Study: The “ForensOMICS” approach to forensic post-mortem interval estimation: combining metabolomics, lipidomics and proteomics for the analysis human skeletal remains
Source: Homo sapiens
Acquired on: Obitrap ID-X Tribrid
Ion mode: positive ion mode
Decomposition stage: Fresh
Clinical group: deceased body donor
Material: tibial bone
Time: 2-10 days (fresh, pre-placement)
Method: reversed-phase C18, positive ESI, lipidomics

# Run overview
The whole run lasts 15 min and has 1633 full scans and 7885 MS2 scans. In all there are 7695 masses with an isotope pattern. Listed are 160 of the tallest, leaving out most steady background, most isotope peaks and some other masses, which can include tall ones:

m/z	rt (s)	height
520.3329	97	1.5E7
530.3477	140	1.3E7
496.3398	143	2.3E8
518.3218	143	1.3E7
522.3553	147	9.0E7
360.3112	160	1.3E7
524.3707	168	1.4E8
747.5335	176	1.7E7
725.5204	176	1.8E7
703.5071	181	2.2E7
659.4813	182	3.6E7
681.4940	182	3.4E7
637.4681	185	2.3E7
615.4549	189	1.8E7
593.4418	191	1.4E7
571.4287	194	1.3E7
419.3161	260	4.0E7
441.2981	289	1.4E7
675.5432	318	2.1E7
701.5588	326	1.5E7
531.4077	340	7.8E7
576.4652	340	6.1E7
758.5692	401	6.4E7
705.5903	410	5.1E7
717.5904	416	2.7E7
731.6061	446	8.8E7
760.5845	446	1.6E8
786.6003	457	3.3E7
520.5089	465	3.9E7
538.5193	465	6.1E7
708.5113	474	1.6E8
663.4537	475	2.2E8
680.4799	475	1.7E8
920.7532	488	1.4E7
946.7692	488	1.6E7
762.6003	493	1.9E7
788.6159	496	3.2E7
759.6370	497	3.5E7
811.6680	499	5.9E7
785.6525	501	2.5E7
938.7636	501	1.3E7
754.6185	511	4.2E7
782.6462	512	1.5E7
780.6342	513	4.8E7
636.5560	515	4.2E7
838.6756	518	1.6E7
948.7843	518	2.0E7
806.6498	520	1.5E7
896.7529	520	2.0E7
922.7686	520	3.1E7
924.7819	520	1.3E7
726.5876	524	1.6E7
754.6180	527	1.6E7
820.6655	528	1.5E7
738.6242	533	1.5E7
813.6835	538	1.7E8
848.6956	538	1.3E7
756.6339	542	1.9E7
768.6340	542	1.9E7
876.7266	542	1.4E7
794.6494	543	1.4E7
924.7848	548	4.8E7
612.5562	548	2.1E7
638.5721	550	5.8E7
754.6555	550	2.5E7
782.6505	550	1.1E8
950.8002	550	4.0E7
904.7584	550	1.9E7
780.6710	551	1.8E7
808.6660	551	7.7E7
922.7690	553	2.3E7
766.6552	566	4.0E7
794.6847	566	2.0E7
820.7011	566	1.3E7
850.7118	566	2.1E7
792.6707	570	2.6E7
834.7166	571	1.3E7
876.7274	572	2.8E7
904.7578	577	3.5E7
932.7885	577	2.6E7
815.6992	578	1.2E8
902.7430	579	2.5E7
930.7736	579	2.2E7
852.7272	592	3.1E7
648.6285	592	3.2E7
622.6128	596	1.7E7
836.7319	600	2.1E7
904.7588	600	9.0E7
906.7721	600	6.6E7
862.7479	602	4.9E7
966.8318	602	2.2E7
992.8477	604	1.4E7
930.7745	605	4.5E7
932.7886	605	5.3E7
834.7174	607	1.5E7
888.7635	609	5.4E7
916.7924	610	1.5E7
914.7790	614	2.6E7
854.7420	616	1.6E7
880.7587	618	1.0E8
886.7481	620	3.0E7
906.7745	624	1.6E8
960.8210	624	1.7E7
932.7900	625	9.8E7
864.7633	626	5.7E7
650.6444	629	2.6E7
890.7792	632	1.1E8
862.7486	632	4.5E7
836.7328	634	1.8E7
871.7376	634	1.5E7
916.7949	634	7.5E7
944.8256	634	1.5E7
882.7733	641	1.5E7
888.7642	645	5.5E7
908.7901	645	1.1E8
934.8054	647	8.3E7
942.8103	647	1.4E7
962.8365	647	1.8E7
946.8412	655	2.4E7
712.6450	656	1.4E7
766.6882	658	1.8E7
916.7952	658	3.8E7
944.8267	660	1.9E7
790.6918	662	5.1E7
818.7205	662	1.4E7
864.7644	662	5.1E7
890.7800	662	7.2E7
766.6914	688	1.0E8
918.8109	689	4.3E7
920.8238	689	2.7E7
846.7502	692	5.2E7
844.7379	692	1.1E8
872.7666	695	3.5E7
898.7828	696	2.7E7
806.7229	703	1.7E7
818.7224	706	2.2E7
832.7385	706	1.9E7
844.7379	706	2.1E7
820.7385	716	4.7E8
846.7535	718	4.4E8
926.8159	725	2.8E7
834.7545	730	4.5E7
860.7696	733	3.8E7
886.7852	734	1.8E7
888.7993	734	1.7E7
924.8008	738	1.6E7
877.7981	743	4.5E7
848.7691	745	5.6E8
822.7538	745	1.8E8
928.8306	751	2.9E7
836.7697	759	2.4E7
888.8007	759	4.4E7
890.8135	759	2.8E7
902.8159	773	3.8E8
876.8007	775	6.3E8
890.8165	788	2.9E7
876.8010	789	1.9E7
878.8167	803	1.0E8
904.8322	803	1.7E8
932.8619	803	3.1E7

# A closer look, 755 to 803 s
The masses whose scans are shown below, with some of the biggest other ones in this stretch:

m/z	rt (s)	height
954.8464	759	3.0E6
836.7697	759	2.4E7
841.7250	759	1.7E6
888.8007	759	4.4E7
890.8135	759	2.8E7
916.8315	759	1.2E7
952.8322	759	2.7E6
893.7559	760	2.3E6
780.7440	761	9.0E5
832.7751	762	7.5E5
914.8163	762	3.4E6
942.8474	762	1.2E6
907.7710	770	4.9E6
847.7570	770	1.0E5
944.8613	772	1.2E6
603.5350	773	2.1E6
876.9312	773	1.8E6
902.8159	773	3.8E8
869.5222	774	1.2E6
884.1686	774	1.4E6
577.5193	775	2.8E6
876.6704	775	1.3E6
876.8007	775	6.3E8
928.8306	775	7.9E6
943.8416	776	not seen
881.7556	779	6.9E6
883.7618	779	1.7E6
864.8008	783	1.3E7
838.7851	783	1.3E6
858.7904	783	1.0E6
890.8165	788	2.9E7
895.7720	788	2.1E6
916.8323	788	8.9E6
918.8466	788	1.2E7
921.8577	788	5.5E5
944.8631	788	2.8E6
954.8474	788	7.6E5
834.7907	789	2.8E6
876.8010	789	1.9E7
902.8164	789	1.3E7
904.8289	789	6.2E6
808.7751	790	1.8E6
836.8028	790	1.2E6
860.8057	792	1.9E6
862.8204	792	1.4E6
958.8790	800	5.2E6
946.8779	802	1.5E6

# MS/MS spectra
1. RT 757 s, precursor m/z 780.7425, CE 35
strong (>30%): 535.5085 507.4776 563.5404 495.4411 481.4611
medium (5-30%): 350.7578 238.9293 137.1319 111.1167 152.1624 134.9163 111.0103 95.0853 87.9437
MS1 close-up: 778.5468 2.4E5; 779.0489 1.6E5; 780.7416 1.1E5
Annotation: Ion C49H98NO5+, likely [M+NH4]+ of C49H94O5; structure open. (p = 0.93). Likely class: Glycerolipids.
Assigned peaks: 95.0853 C7H11+; 111.1167 C8H15+; 137.1319 C10H17+; 481.4611 C31H61O3+; 495.4411 C31H59O4+; 507.4776 C33H63O3+; 535.5085 C35H67O3+; 563.5404 C37H71O3+

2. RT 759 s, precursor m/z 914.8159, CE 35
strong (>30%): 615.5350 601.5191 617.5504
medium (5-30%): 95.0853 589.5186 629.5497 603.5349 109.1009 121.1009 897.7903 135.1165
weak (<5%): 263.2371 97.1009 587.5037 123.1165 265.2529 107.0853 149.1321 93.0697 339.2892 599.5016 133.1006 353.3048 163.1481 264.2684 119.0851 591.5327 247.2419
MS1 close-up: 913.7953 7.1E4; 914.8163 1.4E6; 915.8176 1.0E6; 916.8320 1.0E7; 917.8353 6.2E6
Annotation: triacylglycerol; TG 55:4; C58H104O6; [M+NH4]+. Only the total of carbons and double bonds is known.
Assigned peaks: 95.0853 C7H11+; 97.1009 C7H13+; 109.1009 C8H13+; 121.1009 C9H13+; 135.1165 C10H15+; 263.2371 C18H31O+; 589.5186 C38H69O4+; 601.5191 C39H69O4+; 603.5349 C39H71O4+; 615.5350 C40H71O4+; 617.5504 C40H73O4+; 629.5497 C41H73O4+; 897.7903 C58H105O6+ loss of NH3

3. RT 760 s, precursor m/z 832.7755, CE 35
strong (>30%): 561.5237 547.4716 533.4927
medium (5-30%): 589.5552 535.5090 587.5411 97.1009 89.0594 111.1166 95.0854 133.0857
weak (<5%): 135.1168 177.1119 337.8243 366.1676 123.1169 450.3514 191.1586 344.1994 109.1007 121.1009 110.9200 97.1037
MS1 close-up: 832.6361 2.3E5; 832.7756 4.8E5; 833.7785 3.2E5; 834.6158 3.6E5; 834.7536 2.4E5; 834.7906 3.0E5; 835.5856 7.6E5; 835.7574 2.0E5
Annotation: Best ion formula, uncertain: C53H102NO5+.
Assigned peaks: 95.0854 C7H11+; 97.1009 C7H13+; 111.1166 C8H15+; 135.1168 C10H15+; 533.4927 C35H65O3+; 535.5090 C35H67O3+; 547.4716 C35H63O4+; 561.5237 C37H69O3+; 589.5552 C39H73O3+

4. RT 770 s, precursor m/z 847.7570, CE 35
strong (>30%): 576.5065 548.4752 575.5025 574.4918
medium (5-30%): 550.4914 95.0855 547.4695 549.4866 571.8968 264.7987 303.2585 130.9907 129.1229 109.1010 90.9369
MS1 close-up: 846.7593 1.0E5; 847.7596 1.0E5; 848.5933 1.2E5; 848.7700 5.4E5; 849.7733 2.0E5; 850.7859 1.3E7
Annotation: Ion formula C53H100NO6+; adduct and structure open. The selected precursor is its M+1 isotope peak.

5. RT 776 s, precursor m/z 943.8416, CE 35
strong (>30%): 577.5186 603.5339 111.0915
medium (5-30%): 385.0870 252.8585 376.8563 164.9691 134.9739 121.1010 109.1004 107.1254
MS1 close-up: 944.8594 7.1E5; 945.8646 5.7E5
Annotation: Best ion formula, uncertain: C59H111N2O6+. Another ion of the same compound would help confirm this. (p = 0.74).
Assigned peaks: 109.1004 C8H13+; 111.0915 C6H11N2+; 121.1010 C9H13+; 577.5186 C37H69O4+; 603.5339 C39H71O4+

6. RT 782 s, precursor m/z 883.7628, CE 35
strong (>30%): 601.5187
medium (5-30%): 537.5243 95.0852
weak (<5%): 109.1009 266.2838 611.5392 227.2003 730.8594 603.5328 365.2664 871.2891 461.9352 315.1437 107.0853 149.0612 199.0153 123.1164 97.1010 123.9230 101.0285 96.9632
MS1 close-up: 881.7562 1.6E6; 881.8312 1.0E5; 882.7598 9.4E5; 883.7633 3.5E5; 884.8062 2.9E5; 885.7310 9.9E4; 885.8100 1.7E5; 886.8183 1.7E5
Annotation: Best ion formula, uncertain: C55H102NaO6+.

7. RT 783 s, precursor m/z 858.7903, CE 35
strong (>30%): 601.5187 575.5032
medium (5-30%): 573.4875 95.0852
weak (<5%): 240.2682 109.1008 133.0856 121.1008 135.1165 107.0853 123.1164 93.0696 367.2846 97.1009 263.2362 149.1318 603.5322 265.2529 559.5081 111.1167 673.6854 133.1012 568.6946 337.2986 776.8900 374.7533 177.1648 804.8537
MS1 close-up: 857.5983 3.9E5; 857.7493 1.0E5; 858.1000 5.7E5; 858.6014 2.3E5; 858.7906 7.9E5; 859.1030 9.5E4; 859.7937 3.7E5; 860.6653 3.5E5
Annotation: Ion C55H104NO5+, likely [M+NH4]+ of C55H100O5; structure open. (p = 0.92).
Assigned peaks: 95.0852 C7H11+; 109.1008 C8H13+; 240.2682 C16H34N+; 573.4875 C37H65O4+; 575.5032 C37H67O4+; 601.5187 C39H69O4+

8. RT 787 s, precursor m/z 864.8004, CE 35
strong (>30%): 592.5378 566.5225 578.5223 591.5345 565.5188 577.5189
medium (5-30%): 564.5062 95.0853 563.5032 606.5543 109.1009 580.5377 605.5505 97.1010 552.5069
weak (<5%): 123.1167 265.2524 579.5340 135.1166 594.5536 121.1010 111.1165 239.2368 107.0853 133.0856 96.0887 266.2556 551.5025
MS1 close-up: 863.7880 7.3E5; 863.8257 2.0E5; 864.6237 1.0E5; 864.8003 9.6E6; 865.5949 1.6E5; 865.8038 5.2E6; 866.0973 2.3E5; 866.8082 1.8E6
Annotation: [M+NH4]+ of TG 51:1, C54H102O6 (rule-based lipid annotation). Only the total of carbons and double bonds is known.
Assigned peaks: 95.0853 C7H11+; 97.1010 C7H13+; 109.1009 C8H13+; 123.1167 C9H15+; 265.2524 C18H33O+; 563.5032 C36H67O4+; 565.5188 C36H69O4+; 577.5189 C37H69O4+; 591.5345 C38H71O4+; 605.5505 C39H73O4+

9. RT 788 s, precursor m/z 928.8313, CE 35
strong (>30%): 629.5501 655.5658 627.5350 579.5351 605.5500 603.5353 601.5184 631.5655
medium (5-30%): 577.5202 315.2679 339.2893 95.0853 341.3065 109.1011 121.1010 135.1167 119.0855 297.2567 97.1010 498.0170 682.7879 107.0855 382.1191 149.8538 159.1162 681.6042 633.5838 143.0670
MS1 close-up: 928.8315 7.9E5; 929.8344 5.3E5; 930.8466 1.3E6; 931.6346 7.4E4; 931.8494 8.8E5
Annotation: Level 3: TG 56:4 | C59H106O6 | [M+NH4]+. Only the total of carbons and double bonds is known.
Assigned peaks: 95.0853 C7H11+; 97.1010 C7H13+; 107.0855 C8H11+; 109.1011 C8H13+; 119.0855 C9H11+; 121.1010 C9H13+; 135.1167 C10H15+; 159.1162 C12H15+; 297.2567 C22H33+; 315.2679 C22H35O+; 339.2893 C21H39O3+; 341.3065 C24H39N+•; 579.5351 C37H71O4+; 601.5184 C39H69O4+; 603.5353 C39H71O4+; 605.5500 C39H73O4+; 627.5350 C41H71O4+; 629.5501 C41H73O4+; 631.5655 C41H75O4+; 655.5658 C43H75O4+

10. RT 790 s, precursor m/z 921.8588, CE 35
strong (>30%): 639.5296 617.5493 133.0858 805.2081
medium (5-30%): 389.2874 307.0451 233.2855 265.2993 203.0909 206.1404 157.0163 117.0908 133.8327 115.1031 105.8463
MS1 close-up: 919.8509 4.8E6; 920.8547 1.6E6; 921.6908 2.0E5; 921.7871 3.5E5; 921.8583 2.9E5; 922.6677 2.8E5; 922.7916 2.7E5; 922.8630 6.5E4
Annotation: Ion formula C57H113N2O6+; adduct and structure open. Another ion of the same compound would help confirm this. The spectrum may be mixed.

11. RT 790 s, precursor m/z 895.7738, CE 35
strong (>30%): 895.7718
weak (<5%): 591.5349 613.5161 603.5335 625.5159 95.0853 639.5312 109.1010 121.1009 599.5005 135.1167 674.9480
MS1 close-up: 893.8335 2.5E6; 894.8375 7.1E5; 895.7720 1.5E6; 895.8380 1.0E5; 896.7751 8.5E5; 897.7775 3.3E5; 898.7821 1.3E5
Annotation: Ion C56H104NaO6+, likely [M+Na]+ of C56H104O6; structure open. (p = 0.98). Likely class: Glycerolipids.
Assigned peaks: 95.0853 C7H11+; 109.1010 C8H13+; 121.1009 C9H13+; 135.1167 C10H15+; 591.5349 C38H71O4+; 603.5335 C39H71O4+; 625.5159 C39H70NaO4+; 639.5312 C40H72NaO4+; 895.7718 C56H104NaO6+ precursor

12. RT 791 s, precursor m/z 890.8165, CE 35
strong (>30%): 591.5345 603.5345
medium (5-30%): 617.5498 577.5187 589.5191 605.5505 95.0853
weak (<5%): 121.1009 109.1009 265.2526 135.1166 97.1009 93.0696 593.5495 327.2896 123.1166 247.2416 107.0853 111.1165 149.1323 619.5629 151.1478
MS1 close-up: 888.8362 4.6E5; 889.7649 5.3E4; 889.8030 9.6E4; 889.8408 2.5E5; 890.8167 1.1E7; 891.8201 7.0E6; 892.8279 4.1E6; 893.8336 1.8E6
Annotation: Comes out with scan 11, and the two masses fit one molecule, C56H104O6, as [M+Na]+ there and [M+NH4]+ here. Level 3: TG 53:2 | C56H104O6 | [M+NH4]+.
Assigned peaks: 95.0853 C7H11+; 109.1009 C8H13+; 121.1009 C9H13+; 265.2526 C18H33O+; 577.5187 C37H69O4+; 589.5191 C38H69O4+; 591.5345 C38H71O4+; 603.5345 C39H71O4+; 605.5505 C39H73O4+; 617.5498 C40H73O4+

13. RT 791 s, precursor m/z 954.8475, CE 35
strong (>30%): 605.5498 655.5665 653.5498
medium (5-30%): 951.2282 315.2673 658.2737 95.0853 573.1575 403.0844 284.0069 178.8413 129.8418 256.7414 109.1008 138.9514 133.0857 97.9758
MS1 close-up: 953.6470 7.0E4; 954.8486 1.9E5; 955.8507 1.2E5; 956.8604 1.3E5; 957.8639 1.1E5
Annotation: Ion C61H112NO6+, likely [M+NH4]+ of C61H108O6; structure open. (p = 0.94). Likely class: Glycerolipids.
Assigned peaks: 95.0853 C7H11+; 109.1008 C8H13+; 315.2673 C22H35O+; 605.5498 C39H73O4+; 653.5498 C43H73O4+; 655.5665 C43H75O4+

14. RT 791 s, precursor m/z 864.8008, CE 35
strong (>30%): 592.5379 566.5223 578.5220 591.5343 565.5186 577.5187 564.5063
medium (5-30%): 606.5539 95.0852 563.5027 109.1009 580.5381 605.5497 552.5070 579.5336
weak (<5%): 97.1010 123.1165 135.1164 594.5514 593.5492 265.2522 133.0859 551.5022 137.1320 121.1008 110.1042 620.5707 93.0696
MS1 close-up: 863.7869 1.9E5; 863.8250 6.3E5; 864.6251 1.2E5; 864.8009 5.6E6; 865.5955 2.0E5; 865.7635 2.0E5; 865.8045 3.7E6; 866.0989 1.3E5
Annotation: [M+NH4]+ of TG 51:1, C54H102O6 (rule-based lipid annotation). Only the total of carbons and double bonds is known.
Assigned peaks: 95.0852 C7H11+; 97.1010 C7H13+; 109.1009 C8H13+; 123.1165 C9H15+; 563.5027 C36H67O4+; 565.5186 C36H69O4+; 577.5187 C37H69O4+; 579.5336 C37H71O4+; 591.5343 C38H71O4+; 605.5497 C39H73O4+

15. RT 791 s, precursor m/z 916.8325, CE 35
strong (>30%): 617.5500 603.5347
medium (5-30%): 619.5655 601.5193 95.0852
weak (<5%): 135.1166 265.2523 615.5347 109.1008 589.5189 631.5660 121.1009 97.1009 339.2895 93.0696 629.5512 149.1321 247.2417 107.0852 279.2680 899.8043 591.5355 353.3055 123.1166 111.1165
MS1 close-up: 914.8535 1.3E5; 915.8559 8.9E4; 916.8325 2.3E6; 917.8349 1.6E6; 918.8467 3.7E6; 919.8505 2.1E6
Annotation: triacylglycerol; TG 55:3; C58H106O6; [M+NH4]+. Sum composition; the individual chains are not resolved.
Assigned peaks: 95.0852 C7H11+; 109.1008 C8H13+; 135.1166 C10H15+; 265.2523 C18H33O+; 589.5189 C38H69O4+; 601.5193 C39H69O4+; 603.5347 C39H71O4+; 615.5347 C40H71O4+; 617.5500 C40H73O4+; 619.5655 C40H75O4+

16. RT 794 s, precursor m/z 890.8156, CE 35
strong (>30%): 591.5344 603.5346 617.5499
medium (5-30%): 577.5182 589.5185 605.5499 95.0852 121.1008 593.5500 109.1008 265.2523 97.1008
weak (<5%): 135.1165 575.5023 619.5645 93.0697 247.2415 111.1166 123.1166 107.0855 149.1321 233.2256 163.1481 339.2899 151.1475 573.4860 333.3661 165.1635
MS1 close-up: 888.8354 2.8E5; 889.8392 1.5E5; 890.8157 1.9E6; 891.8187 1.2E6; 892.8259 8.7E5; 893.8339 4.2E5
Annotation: Elutes with scan 11, and the two masses fit one molecule, C56H104O6, as [M+Na]+ there and [M+NH4]+ here. Lipid: TG 53:2 (C56H104O6, [M+NH4]+).
Assigned peaks: 95.0852 C7H11+; 97.1008 C7H13+; 109.1008 C8H13+; 121.1008 C9H13+; 135.1165 C10H15+; 265.2523 C18H33O+; 575.5023 C37H67O4+; 577.5182 C37H69O4+; 589.5185 C38H69O4+; 591.5344 C38H71O4+; 593.5500 C38H73O4+; 603.5346 C39H71O4+; 605.5499 C39H73O4+; 617.5499 C40H73O4+

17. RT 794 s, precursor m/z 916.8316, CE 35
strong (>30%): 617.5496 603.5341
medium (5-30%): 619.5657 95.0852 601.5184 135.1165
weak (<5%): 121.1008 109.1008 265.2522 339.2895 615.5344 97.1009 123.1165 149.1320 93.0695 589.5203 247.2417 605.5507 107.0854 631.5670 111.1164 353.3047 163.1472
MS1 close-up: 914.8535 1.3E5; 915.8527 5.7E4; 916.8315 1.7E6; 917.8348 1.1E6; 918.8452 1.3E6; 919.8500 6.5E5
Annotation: Level 3: TG 55:3 | C58H106O6 | [M+NH4]+. Only the total of carbons and double bonds is known.
Assigned peaks: 95.0852 C7H11+; 109.1008 C8H13+; 121.1008 C9H13+; 135.1165 C10H15+; 601.5184 C39H69O4+; 603.5341 C39H71O4+; 617.5496 C40H73O4+; 619.5657 C40H75O4+

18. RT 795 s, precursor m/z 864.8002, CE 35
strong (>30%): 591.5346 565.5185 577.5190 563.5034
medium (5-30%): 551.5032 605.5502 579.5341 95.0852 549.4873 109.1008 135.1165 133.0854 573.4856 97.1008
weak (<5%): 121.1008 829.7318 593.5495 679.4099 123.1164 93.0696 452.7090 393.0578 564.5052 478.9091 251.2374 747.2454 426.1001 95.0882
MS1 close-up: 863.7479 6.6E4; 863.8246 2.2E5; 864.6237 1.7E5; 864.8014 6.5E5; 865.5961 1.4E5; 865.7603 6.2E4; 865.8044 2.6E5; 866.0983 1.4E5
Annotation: triacylglycerol; TG 51:1; C54H102O6; [M+NH4]+. Only the total of carbons and double bonds is known.
Assigned peaks: 95.0852 C7H11+; 97.1008 C7H13+; 109.1008 C8H13+; 121.1008 C9H13+; 135.1165 C10H15+; 549.4873 C35H65O4+; 551.5032 C35H67O4+; 563.5034 C36H67O4+; 565.5185 C36H69O4+; 577.5190 C37H69O4+; 579.5341 C37H71O4+; 591.5346 C38H71O4+; 605.5502 C39H73O4+

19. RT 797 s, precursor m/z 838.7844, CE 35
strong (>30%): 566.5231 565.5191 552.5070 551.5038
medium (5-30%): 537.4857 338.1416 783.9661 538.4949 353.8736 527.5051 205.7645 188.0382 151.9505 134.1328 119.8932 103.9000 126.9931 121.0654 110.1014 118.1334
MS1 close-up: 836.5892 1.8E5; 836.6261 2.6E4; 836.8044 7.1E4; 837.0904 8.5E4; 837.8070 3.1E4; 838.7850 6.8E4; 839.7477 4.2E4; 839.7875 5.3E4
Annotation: [M+NH4]+ of TG 49:0, C52H100O6 (rule-based lipid annotation). Only the total of carbons and double bonds is known.
Assigned peaks: 121.0654 C8H9O+; 537.4857 C34H65O4+; 551.5038 C35H67O4+; 565.5191 C36H69O4+

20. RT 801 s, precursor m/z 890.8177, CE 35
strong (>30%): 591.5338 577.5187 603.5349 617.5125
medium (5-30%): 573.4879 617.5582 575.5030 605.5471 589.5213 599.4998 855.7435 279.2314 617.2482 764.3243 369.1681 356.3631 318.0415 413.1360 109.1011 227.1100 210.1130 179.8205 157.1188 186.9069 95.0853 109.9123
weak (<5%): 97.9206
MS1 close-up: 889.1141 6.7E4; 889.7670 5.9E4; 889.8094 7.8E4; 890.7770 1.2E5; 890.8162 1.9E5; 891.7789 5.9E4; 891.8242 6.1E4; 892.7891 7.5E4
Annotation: Elutes with scan 11, and together they fit one molecule, C56H104O6, as [M+Na]+ there and [M+NH4]+ here. triacylglycerol; TG 53:2; C56H104O6; [M+NH4]+.
Assigned peaks: 95.0853 C7H11+; 109.1011 C8H13+; 279.2314 C18H31O2+; 575.5030 C37H67O4+; 577.5187 C37H69O4+; 591.5338 C38H71O4+; 603.5349 C39H71O4+; 605.5471 C39H73O4+

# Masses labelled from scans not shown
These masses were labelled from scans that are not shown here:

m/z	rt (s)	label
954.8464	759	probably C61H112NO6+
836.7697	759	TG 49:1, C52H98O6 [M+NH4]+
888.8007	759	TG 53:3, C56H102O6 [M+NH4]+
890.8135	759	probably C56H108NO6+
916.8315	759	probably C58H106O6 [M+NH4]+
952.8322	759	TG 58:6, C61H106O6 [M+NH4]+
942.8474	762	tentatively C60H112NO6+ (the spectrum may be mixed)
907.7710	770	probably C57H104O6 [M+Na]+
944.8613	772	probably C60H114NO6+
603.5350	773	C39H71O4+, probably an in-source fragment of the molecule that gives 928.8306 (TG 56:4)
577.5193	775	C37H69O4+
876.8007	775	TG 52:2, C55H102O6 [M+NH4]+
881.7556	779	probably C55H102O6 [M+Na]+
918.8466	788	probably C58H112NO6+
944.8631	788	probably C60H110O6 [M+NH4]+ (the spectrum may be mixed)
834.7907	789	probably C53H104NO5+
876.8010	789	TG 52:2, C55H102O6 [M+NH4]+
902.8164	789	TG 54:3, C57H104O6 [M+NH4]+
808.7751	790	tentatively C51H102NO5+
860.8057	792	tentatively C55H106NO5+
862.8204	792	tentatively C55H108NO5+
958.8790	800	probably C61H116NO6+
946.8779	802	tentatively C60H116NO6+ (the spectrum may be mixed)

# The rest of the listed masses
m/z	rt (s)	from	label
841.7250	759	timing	probably [M+Na]+ of the molecule that gives 836.7697 (TG 49:1)
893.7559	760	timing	probably [M+Na]+ of the molecule that gives 888.8007 (TG 53:3)
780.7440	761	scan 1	probably C49H94O5 [M+NH4]+
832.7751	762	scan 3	tentatively C53H102NO5+
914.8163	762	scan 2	TG 55:4, C58H104O6 [M+NH4]+
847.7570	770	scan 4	perhaps an isotope peak of C53H100NO6+
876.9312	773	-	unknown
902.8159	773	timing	probably [M+NH4]+ of the molecule that gives 907.7710 (C57H104O6)
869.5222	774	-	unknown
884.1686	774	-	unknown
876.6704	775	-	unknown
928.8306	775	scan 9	TG 56:4, C59H106O6 [M+NH4]+
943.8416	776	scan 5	tentatively C59H111N2O6+ (not in the survey scan, so doubtful)
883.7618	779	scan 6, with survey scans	probably an isotope peak of 881.7556
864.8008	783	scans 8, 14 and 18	TG 51:1, C54H102O6 [M+NH4]+
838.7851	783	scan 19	TG 49:0, C52H100O6 [M+NH4]+
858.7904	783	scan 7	probably C55H100O5 [M+NH4]+
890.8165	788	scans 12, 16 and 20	TG 53:2, C56H104O6 [M+NH4]+
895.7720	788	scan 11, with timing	probably [M+Na]+ of the molecule that gives 890.8165 (TG 53:2)
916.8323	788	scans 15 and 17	TG 55:3, C58H106O6 [M+NH4]+
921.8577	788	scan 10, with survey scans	probably an isotope peak of 918.8466, and not the ion that its scan alone suggests
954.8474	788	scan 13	probably C61H108O6 [M+NH4]+
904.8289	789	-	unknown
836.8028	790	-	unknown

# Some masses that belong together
- At 759 s, 2 masses probably come from one molecule, TG 53:3 (C56H102O6): 888.8007 [M+NH4]+ and 893.7559 [M+Na]+.
- At 759 s, 2 masses probably come from one molecule, TG 49:1 (C52H98O6): 836.7697 [M+NH4]+ and 841.7250 [M+Na]+.
- At 770 s, 2 masses probably come from one molecule, C57H104O6: 907.7710 [M+Na]+ and 902.8159 [M+NH4]+.
- At 775 s, 2 masses probably come from one molecule, TG 56:4 (C59H106O6): 928.8306 [M+NH4]+ and 603.5350 fragment.
- At 788 s, 2 masses probably come from one molecule, TG 53:2 (C56H104O6): 890.8165 [M+NH4]+ and 895.7720 [M+Na]+.